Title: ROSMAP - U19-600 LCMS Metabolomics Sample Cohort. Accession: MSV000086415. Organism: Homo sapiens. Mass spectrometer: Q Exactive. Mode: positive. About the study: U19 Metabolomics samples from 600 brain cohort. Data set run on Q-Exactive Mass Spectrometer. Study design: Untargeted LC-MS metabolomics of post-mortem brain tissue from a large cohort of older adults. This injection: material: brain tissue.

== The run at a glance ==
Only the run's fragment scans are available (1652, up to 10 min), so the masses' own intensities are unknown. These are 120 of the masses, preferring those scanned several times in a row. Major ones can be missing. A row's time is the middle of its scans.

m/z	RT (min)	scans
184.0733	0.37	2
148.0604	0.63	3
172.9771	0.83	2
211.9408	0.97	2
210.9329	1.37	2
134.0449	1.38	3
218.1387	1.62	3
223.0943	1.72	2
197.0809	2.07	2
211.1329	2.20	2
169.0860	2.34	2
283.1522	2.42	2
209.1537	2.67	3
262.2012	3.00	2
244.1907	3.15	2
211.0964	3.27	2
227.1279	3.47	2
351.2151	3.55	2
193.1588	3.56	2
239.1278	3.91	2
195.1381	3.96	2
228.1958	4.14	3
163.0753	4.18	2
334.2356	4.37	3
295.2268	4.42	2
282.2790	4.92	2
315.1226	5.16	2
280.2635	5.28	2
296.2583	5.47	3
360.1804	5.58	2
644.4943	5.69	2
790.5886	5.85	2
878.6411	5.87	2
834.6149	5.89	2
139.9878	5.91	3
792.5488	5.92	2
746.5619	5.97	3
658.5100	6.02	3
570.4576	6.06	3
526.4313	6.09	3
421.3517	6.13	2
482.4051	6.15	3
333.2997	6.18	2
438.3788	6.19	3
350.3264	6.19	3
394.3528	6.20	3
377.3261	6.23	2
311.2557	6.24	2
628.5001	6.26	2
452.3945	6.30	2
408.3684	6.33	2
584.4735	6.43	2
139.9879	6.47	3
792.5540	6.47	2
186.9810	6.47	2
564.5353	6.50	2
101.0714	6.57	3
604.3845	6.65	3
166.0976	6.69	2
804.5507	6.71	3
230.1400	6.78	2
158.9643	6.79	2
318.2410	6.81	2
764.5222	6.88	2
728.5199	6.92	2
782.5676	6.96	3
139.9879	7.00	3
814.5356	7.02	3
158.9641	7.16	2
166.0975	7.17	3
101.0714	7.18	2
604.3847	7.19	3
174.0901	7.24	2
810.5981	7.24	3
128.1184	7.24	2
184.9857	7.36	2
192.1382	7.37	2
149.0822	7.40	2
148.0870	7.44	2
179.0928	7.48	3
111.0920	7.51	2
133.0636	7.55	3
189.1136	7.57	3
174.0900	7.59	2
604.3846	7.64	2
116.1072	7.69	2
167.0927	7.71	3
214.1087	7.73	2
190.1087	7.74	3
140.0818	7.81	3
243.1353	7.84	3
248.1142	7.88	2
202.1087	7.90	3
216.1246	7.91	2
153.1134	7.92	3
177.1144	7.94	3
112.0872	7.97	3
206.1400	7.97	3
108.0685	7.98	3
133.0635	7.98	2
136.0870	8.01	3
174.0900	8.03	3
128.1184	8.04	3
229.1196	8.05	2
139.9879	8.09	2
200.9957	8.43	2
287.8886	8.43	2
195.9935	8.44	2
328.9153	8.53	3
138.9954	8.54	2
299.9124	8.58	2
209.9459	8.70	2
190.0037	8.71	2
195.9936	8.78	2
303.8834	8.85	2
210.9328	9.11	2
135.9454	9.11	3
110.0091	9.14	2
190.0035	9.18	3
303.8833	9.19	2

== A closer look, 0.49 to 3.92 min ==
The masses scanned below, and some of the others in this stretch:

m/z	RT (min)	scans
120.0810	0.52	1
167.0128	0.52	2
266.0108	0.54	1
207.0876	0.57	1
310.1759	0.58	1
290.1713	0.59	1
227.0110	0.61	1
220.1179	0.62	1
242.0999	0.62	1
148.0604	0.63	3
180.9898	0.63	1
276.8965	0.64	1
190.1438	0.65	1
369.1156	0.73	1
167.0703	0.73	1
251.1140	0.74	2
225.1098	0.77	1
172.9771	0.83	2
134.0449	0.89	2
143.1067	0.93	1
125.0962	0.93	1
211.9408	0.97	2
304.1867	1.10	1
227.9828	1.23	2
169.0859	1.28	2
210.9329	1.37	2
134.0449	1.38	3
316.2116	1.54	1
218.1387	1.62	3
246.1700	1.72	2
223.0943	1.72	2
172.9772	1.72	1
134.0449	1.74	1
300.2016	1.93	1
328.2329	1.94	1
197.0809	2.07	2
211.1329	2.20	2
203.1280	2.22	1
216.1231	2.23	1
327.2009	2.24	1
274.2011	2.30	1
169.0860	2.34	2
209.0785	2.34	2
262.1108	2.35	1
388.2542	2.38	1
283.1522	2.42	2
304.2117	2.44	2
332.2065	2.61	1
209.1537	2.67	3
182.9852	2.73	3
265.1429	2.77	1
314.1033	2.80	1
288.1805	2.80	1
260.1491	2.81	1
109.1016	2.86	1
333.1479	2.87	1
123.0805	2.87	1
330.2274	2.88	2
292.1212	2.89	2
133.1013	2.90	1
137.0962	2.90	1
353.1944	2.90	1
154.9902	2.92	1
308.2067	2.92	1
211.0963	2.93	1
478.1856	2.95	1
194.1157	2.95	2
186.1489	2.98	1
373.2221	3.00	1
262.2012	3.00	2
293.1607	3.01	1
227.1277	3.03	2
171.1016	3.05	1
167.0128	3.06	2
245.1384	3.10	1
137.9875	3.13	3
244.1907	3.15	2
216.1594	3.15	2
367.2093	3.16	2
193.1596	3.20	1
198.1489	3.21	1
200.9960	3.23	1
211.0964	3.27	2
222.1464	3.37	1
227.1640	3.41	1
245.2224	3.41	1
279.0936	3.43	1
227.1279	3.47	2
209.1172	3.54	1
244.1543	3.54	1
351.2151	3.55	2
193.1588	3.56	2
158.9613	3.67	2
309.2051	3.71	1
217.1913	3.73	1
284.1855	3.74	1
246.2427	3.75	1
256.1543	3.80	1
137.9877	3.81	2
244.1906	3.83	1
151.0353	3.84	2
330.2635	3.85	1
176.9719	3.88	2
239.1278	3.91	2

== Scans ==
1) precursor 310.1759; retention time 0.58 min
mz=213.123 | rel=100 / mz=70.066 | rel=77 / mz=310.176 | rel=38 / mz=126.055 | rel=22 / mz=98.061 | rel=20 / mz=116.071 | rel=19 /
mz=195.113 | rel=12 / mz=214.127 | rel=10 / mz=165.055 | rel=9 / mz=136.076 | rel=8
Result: Likely Pro-Pro-Pro, O=C(O)C1CCCN1C(=O)C1CCCN1C(=O)C1CCCN1 or a close isomer (C15H23N3O4, [M+H]+). Estimated probability 0.77. Class: Polypeptides.
Assigned peaks: m/z 310.176 C15H24N3O4+ (precursor); m/z 213.123 C10H17N2O3+ (loss of C5H7NO); m/z 195.113 C10H15N2O2+; m/z 165.055 C9H9O3+; m/z 136.076 C8H10NO+; m/z 126.055 C6H8NO2+; m/z 116.071 C5H10NO2+; m/z 98.061 C5H8NO+; m/z 70.066 C4H8N+

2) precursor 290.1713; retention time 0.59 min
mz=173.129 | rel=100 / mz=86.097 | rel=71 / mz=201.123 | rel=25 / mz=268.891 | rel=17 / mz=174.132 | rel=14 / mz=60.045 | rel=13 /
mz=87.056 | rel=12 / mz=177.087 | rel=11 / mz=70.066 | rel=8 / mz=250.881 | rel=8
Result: C12H24N3O5+; most likely C12H23N3O5 as [M+H]+. No structure assigned. Estimated probability 0.89.
Assigned peaks: m/z 201.123 C9H17N2O3+ (loss of C3H7NO2); m/z 177.087 C6H13N2O4+; m/z 173.129 C8H17N2O2+; m/z 87.056 C3H7N2O+; m/z 86.097 C5H12N+; m/z 70.066 C4H8N+; m/z 60.045 C2H6NO+

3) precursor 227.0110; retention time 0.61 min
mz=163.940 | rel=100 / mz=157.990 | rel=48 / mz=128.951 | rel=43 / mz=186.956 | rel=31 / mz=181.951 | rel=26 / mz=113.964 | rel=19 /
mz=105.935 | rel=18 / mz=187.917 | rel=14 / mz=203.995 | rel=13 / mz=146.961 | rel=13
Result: Reads as inorganic or metal-containing ion. Estimated probability 0.80.

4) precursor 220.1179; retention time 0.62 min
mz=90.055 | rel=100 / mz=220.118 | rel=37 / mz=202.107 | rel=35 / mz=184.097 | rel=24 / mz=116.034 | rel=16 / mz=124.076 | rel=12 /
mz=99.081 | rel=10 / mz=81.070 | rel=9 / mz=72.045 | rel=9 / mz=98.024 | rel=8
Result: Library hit: pantothenic acid; C9H17NO5; [M+H]+; CC(C)(CO)C(O)C(=O)NCCC(=O)O. Belongs to Organic oxygen compounds > Organooxygen compounds.
Assigned peaks: m/z 220.118 C9H18NO5+ (precursor); m/z 202.107 C9H16NO4+ (loss of H2O); m/z 184.097 C9H14NO3+ (loss of 2 H2O); m/z 124.076 C7H10NO+; m/z 116.034 C4H6NO3+ (piece *C(=O)NCCC(=O)O); m/z 98.024 C4H4NO2+; m/z 90.055 C3H8NO2+; m/z 72.045 C3H6NO+

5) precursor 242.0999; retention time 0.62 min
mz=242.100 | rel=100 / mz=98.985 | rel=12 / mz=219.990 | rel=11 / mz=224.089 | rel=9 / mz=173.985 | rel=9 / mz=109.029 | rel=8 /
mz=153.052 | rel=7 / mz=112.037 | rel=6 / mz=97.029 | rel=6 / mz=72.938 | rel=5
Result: Comes out with scan 4, and together they fit one molecule, C9H17NO5, as [M+H]+ there and [M+Na]+ here. So this ion is probably C9H17NNaO5+.
Assigned peaks: m/z 242.100 C9H17NNaO5+ (precursor); m/z 224.089 C9H15NNaO4+ (loss of H2O); m/z 153.052 C6H10NaO3+ (loss of C3H7NO2); m/z 112.037 C3H7NNaO2+; m/z 109.029 C6H5O2+; m/z 97.029 C5H5O2+
Ranked candidates for C9H17NO5 [M+Na]+: pantothenic acid, CC(C)(CO)C(O)C(=O)NCCC(=O)O: 29%; none of these: 71%

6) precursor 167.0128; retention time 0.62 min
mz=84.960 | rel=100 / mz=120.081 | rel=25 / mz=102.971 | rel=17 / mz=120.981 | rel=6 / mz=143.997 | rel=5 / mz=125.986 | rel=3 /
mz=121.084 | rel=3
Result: Reads as calcium adduct ion (CaC5H7N2O2+). Estimated probability 0.86.

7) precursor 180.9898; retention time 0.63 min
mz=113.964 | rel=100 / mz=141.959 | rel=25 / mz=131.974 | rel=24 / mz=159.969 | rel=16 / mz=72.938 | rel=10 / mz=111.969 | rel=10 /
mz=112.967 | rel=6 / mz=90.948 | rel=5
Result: Reads as inorganic or metal-containing ion. Estimated probability 0.80.

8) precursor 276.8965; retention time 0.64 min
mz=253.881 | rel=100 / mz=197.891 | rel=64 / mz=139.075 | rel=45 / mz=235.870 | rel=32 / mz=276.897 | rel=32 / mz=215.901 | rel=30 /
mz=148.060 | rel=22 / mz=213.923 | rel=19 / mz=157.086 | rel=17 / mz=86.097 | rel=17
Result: Reads as inorganic or metal-containing ion. A better scan would help confirm this. Estimated probability 0.78.

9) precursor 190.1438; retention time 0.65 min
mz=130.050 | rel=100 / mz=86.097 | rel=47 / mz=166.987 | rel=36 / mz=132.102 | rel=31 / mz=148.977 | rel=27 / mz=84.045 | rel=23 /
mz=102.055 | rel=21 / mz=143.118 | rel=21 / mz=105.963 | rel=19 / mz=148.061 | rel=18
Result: C9H20NO3+; most likely C9H19NO3 as [M+H]+. No structure assigned. Much of the strong signal is not assigned to this ion.

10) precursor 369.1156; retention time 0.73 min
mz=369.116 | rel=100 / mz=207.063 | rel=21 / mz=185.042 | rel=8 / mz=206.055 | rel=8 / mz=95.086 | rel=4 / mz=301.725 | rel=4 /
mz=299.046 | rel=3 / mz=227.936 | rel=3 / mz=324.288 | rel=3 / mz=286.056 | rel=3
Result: C15H22NaO9+; most likely C15H22O9 as [M+Na]+. No structure assigned. Estimated probability 0.93.
Assigned peaks: m/z 369.116 C15H22NaO9+ (precursor); m/z 207.063 C9H12NaO4+; m/z 206.055 C9H11NaO4+•; m/z 185.042 C6H10NaO5+; m/z 95.086 C7H11+
Ranked candidates for C15H22O9 [M+Na]+: COc1cc(COC2OC(CO)C(O)C(O)C2O)cc(OC)c1O: 17%; COc1cc(CO)cc(CO)c1OC1OC(CO)C(O)C(O)C1O: 4%; none of these: 79%

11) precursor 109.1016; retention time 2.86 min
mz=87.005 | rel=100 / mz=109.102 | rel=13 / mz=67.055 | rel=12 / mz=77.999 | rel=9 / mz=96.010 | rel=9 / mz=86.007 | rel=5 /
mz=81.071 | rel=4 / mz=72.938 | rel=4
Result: Ion formula C8H13+; adduct and structure open. A better scan would help confirm this. Much of the strong signal is not assigned to this ion.

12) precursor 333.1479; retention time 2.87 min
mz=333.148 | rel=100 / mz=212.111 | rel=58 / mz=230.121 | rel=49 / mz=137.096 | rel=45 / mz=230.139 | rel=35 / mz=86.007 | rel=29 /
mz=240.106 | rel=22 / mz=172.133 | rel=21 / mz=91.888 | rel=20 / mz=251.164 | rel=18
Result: Best ion formula, uncertain: C14H25N2O5S+. Estimated probability 0.51.
Assigned peaks: m/z 333.148 C14H25N2O5S+ (precursor); m/z 240.106 C12H18NO2S+ (loss of C2H7NO3); m/z 230.139 C11H20NO4+; m/z 230.121 C11H20NO2S+; m/z 212.111 C11H18NOS+; m/z 172.133 C9H18NO2+; m/z 137.096 C9H13O+; m/z 86.007 C3H4NS+

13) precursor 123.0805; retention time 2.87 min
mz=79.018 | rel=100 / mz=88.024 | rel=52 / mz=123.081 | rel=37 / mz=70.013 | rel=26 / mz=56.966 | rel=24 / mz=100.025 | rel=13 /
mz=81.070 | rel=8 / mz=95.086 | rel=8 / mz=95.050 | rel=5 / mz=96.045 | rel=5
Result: C8H11O+; most likely C8H10O as [M+H]+. No structure assigned.

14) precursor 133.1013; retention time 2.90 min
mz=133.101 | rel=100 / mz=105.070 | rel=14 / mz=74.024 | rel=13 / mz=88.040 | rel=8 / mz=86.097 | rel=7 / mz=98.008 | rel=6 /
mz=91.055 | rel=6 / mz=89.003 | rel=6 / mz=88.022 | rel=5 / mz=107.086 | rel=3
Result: Mass differences fit C2H4 to 105.070, C3H6 to 91.055. Fragments with one fitting formula: 107.086 C8H11+, 105.070 C8H9+, 91.055 C7H7+.

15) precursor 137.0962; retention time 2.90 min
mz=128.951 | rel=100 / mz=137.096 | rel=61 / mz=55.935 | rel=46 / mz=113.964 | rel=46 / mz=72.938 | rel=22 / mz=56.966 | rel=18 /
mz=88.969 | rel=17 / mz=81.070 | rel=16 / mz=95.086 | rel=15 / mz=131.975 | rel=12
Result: C9H13O+; most likely C9H12O as [M+H]+. No structure assigned. Much of the strong signal is not assigned to this ion.

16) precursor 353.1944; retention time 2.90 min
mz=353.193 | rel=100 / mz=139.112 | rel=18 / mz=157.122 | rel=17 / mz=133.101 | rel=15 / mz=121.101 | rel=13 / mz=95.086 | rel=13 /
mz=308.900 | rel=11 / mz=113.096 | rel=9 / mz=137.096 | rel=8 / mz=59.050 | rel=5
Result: Best ion formula, uncertain: C17H30NaO6+. A better scan would help confirm this. Estimated probability 0.58.
Assigned peaks: m/z 353.193 C17H30NaO6+ (precursor); m/z 157.122 C9H17O2+; m/z 139.112 C9H15O+; m/z 137.096 C9H13O+; m/z 133.101 C10H13+; m/z 121.101 C9H13+; m/z 113.096 C7H13O+; m/z 95.086 C7H11+; m/z 59.050 C3H7O+

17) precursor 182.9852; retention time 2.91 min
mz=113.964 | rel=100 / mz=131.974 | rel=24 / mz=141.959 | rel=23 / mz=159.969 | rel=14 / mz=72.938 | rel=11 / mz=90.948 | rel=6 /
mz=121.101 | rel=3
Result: Reads as inorganic or metal-containing ion. Estimated probability 0.80.

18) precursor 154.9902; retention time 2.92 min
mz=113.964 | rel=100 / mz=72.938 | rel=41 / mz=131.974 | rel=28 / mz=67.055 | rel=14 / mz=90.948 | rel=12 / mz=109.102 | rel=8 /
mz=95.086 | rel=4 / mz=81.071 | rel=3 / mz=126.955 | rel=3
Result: Reads as inorganic or metal-containing ion. Estimated probability 0.80.

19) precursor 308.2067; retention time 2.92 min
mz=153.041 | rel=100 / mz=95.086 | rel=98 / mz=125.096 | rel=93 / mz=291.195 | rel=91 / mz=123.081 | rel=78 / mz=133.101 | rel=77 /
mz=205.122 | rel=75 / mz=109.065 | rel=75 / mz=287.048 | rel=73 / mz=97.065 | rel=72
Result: C14H30NO6+; most likely C14H26O6 as [M+NH4]+. No structure assigned. A better scan would help confirm this. Estimated probability 0.85.
Assigned peaks: m/z 205.122 C13H17O2+; m/z 153.041 C4H9O6+; m/z 133.101 C10H13+; m/z 125.096 C8H13O+; m/z 123.081 C8H11O+; m/z 109.065 C7H9O+; m/z 97.065 C6H9O+; m/z 95.086 C7H11+

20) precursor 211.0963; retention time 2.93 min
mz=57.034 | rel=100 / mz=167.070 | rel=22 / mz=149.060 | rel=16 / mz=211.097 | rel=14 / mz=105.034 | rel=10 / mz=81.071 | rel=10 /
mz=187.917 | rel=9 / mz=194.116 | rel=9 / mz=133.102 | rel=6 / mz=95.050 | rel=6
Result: C11H15O4+; most likely C11H14O4 as [M+H]+. No structure assigned. Estimated probability 0.78.
Assigned peaks: m/z 211.097 C11H15O4+ (precursor); m/z 167.070 C9H11O3+ (loss of C2H4O); m/z 149.060 C9H9O2+ (loss of C2H6O2); m/z 133.102 C10H13+ (loss of CH2O4); m/z 105.034 C7H5O+; m/z 95.050 C6H7O+; m/z 81.071 C6H9+; m/z 57.034 C3H5O+

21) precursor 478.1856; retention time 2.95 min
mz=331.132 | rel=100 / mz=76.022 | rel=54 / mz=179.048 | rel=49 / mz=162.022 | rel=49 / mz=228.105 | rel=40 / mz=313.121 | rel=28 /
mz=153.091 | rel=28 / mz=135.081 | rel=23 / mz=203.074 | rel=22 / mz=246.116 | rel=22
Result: C19H32N3O9S+; most likely C19H31N3O9S as [M+H]+. No structure assigned. Estimated probability 0.98. Class: Carboxylic acids and derivatives.
Assigned peaks: m/z 228.105 C11H18NO2S+; m/z 203.074 C9H15O3S+; m/z 179.048 C5H11N2O3S+; m/z 162.022 C5H8NO3S+; m/z 153.091 C9H13O2+; m/z 135.081 C9H11O+; m/z 76.022 C2H6NS+
Ranked candidates for C19H31N3O9S [M+H]+: CCCCCC(=O)C(CC(=O)O)SCC(NC(=O)CCC(N)C(=O)O)C(=O)NCC(=O)O (in silico): 5%; NC(CCC(=O)NC(CSC1CC(=O)OC1CCCCCO)C(=O)NCC(=O)O)C(=O)O (in silico): 4%; CCCCCC(=O)CC(SCC(NC(=O)CCC(N)C(=O)O)C(=O)NCC(=O)O)C(=O)O (in silico): 3%; none of these: 88%

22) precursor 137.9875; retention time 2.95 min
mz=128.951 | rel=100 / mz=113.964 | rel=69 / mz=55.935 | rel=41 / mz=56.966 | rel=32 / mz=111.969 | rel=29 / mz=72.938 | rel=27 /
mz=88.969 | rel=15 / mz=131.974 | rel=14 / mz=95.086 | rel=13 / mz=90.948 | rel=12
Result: Reads as inorganic or metal-containing ion. Estimated probability 0.80.

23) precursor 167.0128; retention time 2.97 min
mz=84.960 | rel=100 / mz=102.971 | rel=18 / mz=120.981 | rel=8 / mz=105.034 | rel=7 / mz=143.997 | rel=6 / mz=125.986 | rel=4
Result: Reads as inorganic or metal-containing ion. Estimated probability 0.80.

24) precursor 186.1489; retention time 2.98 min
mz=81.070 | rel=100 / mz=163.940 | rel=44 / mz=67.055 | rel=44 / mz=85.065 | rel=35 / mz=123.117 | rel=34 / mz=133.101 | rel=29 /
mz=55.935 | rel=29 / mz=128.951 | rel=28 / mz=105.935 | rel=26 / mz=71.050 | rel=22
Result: C10H20NO2+; most likely C10H16O2 as [M+NH4]+. No structure assigned. Estimated probability 0.78.
Assigned peaks: m/z 133.101 C10H13+ (loss of 2 H2O + NH3); m/z 123.117 C9H15+ (loss of CH5NO2); m/z 85.065 C5H9O+; m/z 81.070 C6H9+; m/z 71.050 C4H7O+; m/z 67.055 C5H7+

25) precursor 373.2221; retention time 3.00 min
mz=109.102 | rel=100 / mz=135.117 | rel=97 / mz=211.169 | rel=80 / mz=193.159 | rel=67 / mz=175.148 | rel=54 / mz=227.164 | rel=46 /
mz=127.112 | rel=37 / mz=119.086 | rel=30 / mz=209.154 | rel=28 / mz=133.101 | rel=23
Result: C19H33O7+; most likely C19H32O7 as [M+H]+. No structure assigned. Estimated probability 0.94. Class: Fatty Acyls.
Assigned peaks: m/z 227.164 C13H23O3+; m/z 211.169 C13H23O2+; m/z 209.154 C13H21O2+; m/z 193.159 C13H21O+; m/z 175.148 C13H19+; m/z 135.117 C10H15+; m/z 133.101 C10H13+; m/z 127.112 C8H15O+; m/z 119.086 C9H11+; m/z 109.102 C8H13+
Ranked candidates for C19H32O7 [M+H]+: CC1=CC(=O)CC(C)(C)C1CCC(C)OC1OC(CO)C(O)C(O)C1O: 12%; none of these: 88%

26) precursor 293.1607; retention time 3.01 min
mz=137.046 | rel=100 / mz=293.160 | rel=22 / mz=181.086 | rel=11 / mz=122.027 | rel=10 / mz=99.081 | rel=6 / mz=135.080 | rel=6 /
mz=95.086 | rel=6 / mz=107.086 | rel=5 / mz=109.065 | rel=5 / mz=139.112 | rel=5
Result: Best ion formula, uncertain: C14H21N4O3+. The call may need more than this one scan. Estimated probability 0.72.
Assigned peaks: m/z 293.160 C14H21N4O3+ (precursor); m/z 181.086 C10H13O3+; m/z 139.112 C9H15O+; m/z 137.046 C5H5N4O+; m/z 135.080 C9H11O+; m/z 109.065 C7H9O+; m/z 107.086 C8H11+; m/z 99.081 C6H11O+; m/z 95.086 C7H11+

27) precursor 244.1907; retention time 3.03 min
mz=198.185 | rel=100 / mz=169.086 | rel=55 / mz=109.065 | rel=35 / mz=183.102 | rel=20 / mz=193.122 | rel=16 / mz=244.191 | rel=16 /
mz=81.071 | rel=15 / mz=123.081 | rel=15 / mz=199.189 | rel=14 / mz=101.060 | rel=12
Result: Best ion formula, uncertain: C13H26NO3+. Estimated probability 0.76.
Assigned peaks: m/z 244.191 C13H26NO3+ (precursor); m/z 198.185 C12H24NO+ (loss of CH2O2); m/z 123.081 C8H11O+; m/z 109.065 C7H9O+; m/z 101.060 C5H9O2+; m/z 81.071 C6H9+

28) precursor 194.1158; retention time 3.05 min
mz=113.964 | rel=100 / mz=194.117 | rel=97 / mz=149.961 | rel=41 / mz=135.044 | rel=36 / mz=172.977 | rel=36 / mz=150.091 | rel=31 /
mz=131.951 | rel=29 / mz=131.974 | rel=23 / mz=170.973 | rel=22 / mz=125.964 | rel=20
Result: Reads as inorganic or metal-containing ion. Estimated probability 0.80.

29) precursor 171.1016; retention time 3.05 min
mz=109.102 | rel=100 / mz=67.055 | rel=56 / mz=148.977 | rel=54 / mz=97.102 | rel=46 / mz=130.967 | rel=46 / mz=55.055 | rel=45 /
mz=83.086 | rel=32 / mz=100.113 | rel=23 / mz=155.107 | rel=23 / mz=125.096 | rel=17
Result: C9H15O3+; most likely C9H14O3 as [M+H]+. No structure assigned. Estimated probability 0.79.
Assigned peaks: m/z 125.096 C8H13O+ (loss of CH2O2); m/z 109.102 C8H13+ (loss of CH2O3); m/z 97.102 C7H13+ (loss of C2H2O3); m/z 83.086 C6H11+ (loss of C3H4O3); m/z 67.055 C5H7+; m/z 55.055 C4H7+

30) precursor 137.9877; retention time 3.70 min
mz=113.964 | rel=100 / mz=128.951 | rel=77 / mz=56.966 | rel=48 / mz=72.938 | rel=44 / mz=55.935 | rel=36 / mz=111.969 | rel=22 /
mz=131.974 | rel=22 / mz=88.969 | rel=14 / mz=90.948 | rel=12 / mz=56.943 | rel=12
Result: Reads as inorganic or metal-containing ion. Estimated probability 0.80.

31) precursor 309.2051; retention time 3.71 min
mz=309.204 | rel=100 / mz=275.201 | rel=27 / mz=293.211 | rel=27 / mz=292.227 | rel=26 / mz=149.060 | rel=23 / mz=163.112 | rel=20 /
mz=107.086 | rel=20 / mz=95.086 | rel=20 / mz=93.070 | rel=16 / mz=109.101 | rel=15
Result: Fragments with one fitting formula: 109.101 C8H13+, 107.086 C8H11+, 95.086 C7H11+, 93.070 C7H9+.

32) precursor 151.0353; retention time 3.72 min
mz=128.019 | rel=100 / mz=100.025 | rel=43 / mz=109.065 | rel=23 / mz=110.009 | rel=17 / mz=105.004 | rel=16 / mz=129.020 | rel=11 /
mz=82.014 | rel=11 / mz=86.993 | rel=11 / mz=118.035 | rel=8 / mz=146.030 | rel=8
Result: Reads as magnesium adduct ion (MgC5H7N2O2+). Estimated probability 0.79.

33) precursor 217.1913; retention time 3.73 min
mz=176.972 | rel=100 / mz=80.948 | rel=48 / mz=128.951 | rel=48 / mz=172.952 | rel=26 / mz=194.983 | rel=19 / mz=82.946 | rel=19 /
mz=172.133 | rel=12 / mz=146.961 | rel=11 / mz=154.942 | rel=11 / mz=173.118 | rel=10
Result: Best ion formula, uncertain: C11H25N2O2+. Another ion of the same compound would help confirm this. Much of the strong signal is not assigned to this ion.

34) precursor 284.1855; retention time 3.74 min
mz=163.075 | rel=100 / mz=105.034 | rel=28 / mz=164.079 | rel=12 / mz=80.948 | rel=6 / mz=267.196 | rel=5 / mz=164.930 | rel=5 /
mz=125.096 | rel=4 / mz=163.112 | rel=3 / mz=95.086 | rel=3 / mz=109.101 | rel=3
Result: C15H26NO4+; most likely C15H22O4 as [M+NH4]+. No structure assigned. Much of the strong signal is not assigned to this ion.

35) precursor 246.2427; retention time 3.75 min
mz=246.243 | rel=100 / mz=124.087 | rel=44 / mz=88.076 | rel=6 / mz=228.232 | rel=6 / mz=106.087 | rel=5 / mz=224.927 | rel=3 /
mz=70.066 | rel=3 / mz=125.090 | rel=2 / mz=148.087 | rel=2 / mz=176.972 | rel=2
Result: Ion formula C14H32NO2+; adduct and structure open.

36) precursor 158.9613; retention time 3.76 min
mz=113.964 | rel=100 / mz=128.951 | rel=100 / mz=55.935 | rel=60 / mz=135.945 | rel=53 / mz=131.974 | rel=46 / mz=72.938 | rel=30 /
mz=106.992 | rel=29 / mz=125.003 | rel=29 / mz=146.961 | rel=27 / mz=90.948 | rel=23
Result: Reads as salt cluster ion. Estimated probability 0.80.

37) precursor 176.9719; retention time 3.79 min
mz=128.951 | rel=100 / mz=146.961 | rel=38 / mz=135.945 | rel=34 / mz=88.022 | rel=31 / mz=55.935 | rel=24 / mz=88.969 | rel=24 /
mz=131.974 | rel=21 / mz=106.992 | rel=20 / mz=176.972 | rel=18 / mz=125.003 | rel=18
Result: Reads as inorganic or metal-containing ion. Estimated probability 0.80.

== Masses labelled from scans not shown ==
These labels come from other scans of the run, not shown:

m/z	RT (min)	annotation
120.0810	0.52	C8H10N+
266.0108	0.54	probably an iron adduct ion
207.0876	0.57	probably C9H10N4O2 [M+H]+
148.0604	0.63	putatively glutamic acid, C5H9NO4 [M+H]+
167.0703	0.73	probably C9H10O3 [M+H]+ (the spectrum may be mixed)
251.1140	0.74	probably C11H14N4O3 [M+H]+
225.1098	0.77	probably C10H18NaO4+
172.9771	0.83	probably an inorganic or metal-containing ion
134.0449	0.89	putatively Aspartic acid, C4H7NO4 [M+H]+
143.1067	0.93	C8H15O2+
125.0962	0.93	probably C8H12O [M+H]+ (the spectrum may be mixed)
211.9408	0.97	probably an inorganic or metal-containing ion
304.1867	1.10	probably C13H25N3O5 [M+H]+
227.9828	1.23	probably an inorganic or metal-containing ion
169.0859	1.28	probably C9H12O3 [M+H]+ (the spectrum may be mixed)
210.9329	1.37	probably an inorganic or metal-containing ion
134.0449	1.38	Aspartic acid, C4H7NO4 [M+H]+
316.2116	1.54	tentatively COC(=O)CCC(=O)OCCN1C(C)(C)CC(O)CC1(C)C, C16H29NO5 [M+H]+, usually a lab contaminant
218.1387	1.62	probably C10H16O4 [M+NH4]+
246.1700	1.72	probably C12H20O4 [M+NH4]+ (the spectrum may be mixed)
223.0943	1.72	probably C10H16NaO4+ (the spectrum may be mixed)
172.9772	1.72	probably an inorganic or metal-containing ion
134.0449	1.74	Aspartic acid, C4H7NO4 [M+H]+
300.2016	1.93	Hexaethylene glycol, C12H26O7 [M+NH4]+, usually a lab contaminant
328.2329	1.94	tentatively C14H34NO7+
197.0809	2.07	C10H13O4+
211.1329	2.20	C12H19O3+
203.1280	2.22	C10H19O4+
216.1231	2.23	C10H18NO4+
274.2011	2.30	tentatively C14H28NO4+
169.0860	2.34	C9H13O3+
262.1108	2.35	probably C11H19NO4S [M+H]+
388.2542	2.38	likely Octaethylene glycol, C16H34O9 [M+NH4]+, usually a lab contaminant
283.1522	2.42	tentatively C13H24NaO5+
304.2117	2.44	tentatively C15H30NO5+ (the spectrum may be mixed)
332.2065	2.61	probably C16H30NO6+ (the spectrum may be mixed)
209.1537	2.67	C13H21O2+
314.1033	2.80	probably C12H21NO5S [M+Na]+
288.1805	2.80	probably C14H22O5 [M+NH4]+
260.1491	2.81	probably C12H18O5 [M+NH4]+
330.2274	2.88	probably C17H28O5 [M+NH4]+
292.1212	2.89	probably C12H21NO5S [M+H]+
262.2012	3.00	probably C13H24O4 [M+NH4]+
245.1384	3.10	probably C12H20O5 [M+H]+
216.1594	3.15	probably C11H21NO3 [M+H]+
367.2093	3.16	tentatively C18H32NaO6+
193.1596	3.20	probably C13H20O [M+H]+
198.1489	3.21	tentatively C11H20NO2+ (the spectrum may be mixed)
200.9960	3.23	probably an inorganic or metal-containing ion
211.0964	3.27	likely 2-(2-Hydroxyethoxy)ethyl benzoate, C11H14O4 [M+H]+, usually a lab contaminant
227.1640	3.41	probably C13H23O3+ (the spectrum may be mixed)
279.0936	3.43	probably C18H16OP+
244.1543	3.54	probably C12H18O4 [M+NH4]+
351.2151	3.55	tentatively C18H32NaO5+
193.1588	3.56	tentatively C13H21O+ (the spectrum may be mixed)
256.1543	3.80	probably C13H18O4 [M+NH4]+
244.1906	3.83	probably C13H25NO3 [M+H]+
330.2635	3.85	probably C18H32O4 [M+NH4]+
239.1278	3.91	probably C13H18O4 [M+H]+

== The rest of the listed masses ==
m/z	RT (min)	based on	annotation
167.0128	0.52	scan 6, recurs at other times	probably a calcium adduct ion (perhaps background, or a peak's tail)
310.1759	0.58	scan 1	likely Pro-Pro-Pro or an isomer, C15H23N3O4 [M+H]+
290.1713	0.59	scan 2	probably C12H23N3O5 [M+H]+
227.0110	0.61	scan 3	probably an inorganic or metal-containing ion
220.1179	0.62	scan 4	putatively pantothenic acid, C9H17NO5 [M+H]+
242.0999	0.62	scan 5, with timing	probably [M+Na]+ of the molecule that gives 220.1179 (putatively pantothenic acid)
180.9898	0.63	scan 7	probably an inorganic or metal-containing ion
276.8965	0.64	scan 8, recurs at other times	probably an inorganic or metal-containing ion (perhaps background, or a peak's tail)
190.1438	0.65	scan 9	probably C9H19NO3 [M+H]+ (the spectrum may be mixed)
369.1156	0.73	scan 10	probably C15H22O9 [M+Na]+
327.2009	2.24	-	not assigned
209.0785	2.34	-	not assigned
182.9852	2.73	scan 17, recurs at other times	probably an inorganic or metal-containing ion (perhaps background, or a peak's tail)
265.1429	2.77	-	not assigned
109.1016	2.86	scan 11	probably C8H13+ (the spectrum may be mixed)
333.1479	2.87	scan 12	tentatively C14H25N2O5S+
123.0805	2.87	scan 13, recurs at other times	probably C8H10O [M+H]+ (perhaps background, or a peak's tail)
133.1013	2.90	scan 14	not assigned
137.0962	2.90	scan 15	probably C9H12O [M+H]+ (the spectrum may be mixed)
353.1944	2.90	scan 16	tentatively C17H30NaO6+
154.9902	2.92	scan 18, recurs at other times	probably an inorganic or metal-containing ion (perhaps background, or a peak's tail)
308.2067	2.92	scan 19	probably C14H26O6 [M+NH4]+
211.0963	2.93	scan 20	probably C11H14O4 [M+H]+
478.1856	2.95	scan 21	probably C19H31N3O9S [M+H]+
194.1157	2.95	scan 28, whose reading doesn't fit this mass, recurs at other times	not assigned (perhaps background, or a peak's tail)
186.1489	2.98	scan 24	probably C10H16O2 [M+NH4]+
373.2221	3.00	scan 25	probably C19H32O7 [M+H]+
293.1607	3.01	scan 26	tentatively C14H21N4O3+
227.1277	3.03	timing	probably [M+H-H2O]+ of the molecule that gives 245.1384 (C12H20O5)
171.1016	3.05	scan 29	probably C9H14O3 [M+H]+
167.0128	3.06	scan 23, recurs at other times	probably an inorganic or metal-containing ion (perhaps background, or a peak's tail)
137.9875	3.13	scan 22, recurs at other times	probably an inorganic or metal-containing ion (perhaps background, or a peak's tail)
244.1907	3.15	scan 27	tentatively C13H26NO3+
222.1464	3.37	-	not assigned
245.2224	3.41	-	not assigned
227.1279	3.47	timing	probably [M+H]+ of the molecule that gives 244.1543 (C12H18O4)
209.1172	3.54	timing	probably [M+H-H2O]+ of the molecule that gives 244.1543 (C12H18O4)
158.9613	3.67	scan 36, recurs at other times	probably a salt cluster ion (perhaps background, or a peak's tail)
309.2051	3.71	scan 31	not assigned
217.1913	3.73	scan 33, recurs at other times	tentatively C11H25N2O2+ (the spectrum may be mixed) (perhaps background, or a peak's tail)
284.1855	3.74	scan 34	probably C15H22O4 [M+NH4]+ (the spectrum may be mixed)
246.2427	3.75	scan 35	probably C14H32NO2+
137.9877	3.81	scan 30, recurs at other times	probably an inorganic or metal-containing ion (perhaps background, or a peak's tail)
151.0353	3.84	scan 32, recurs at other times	probably a magnesium adduct ion (perhaps background, or a peak's tail)
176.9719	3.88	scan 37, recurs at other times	probably an inorganic or metal-containing ion (perhaps background, or a peak's tail)

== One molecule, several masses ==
- At 0.62 min, 2 masses probably come from one molecule, putatively pantothenic acid (C9H17NO5): 220.1179 [M+H]+ and 242.0999 [M+Na]+.
- At 3.10 min, 2 masses probably come from one molecule, C12H20O5: 245.1384 [M+H]+ and 227.1277 [M+H-H2O]+.
- At 3.54 min, 3 masses probably come from one molecule, C12H18O4: 244.1543 [M+NH4]+, 227.1279 [M+H]+ and 209.1172 [M+H-H2O]+.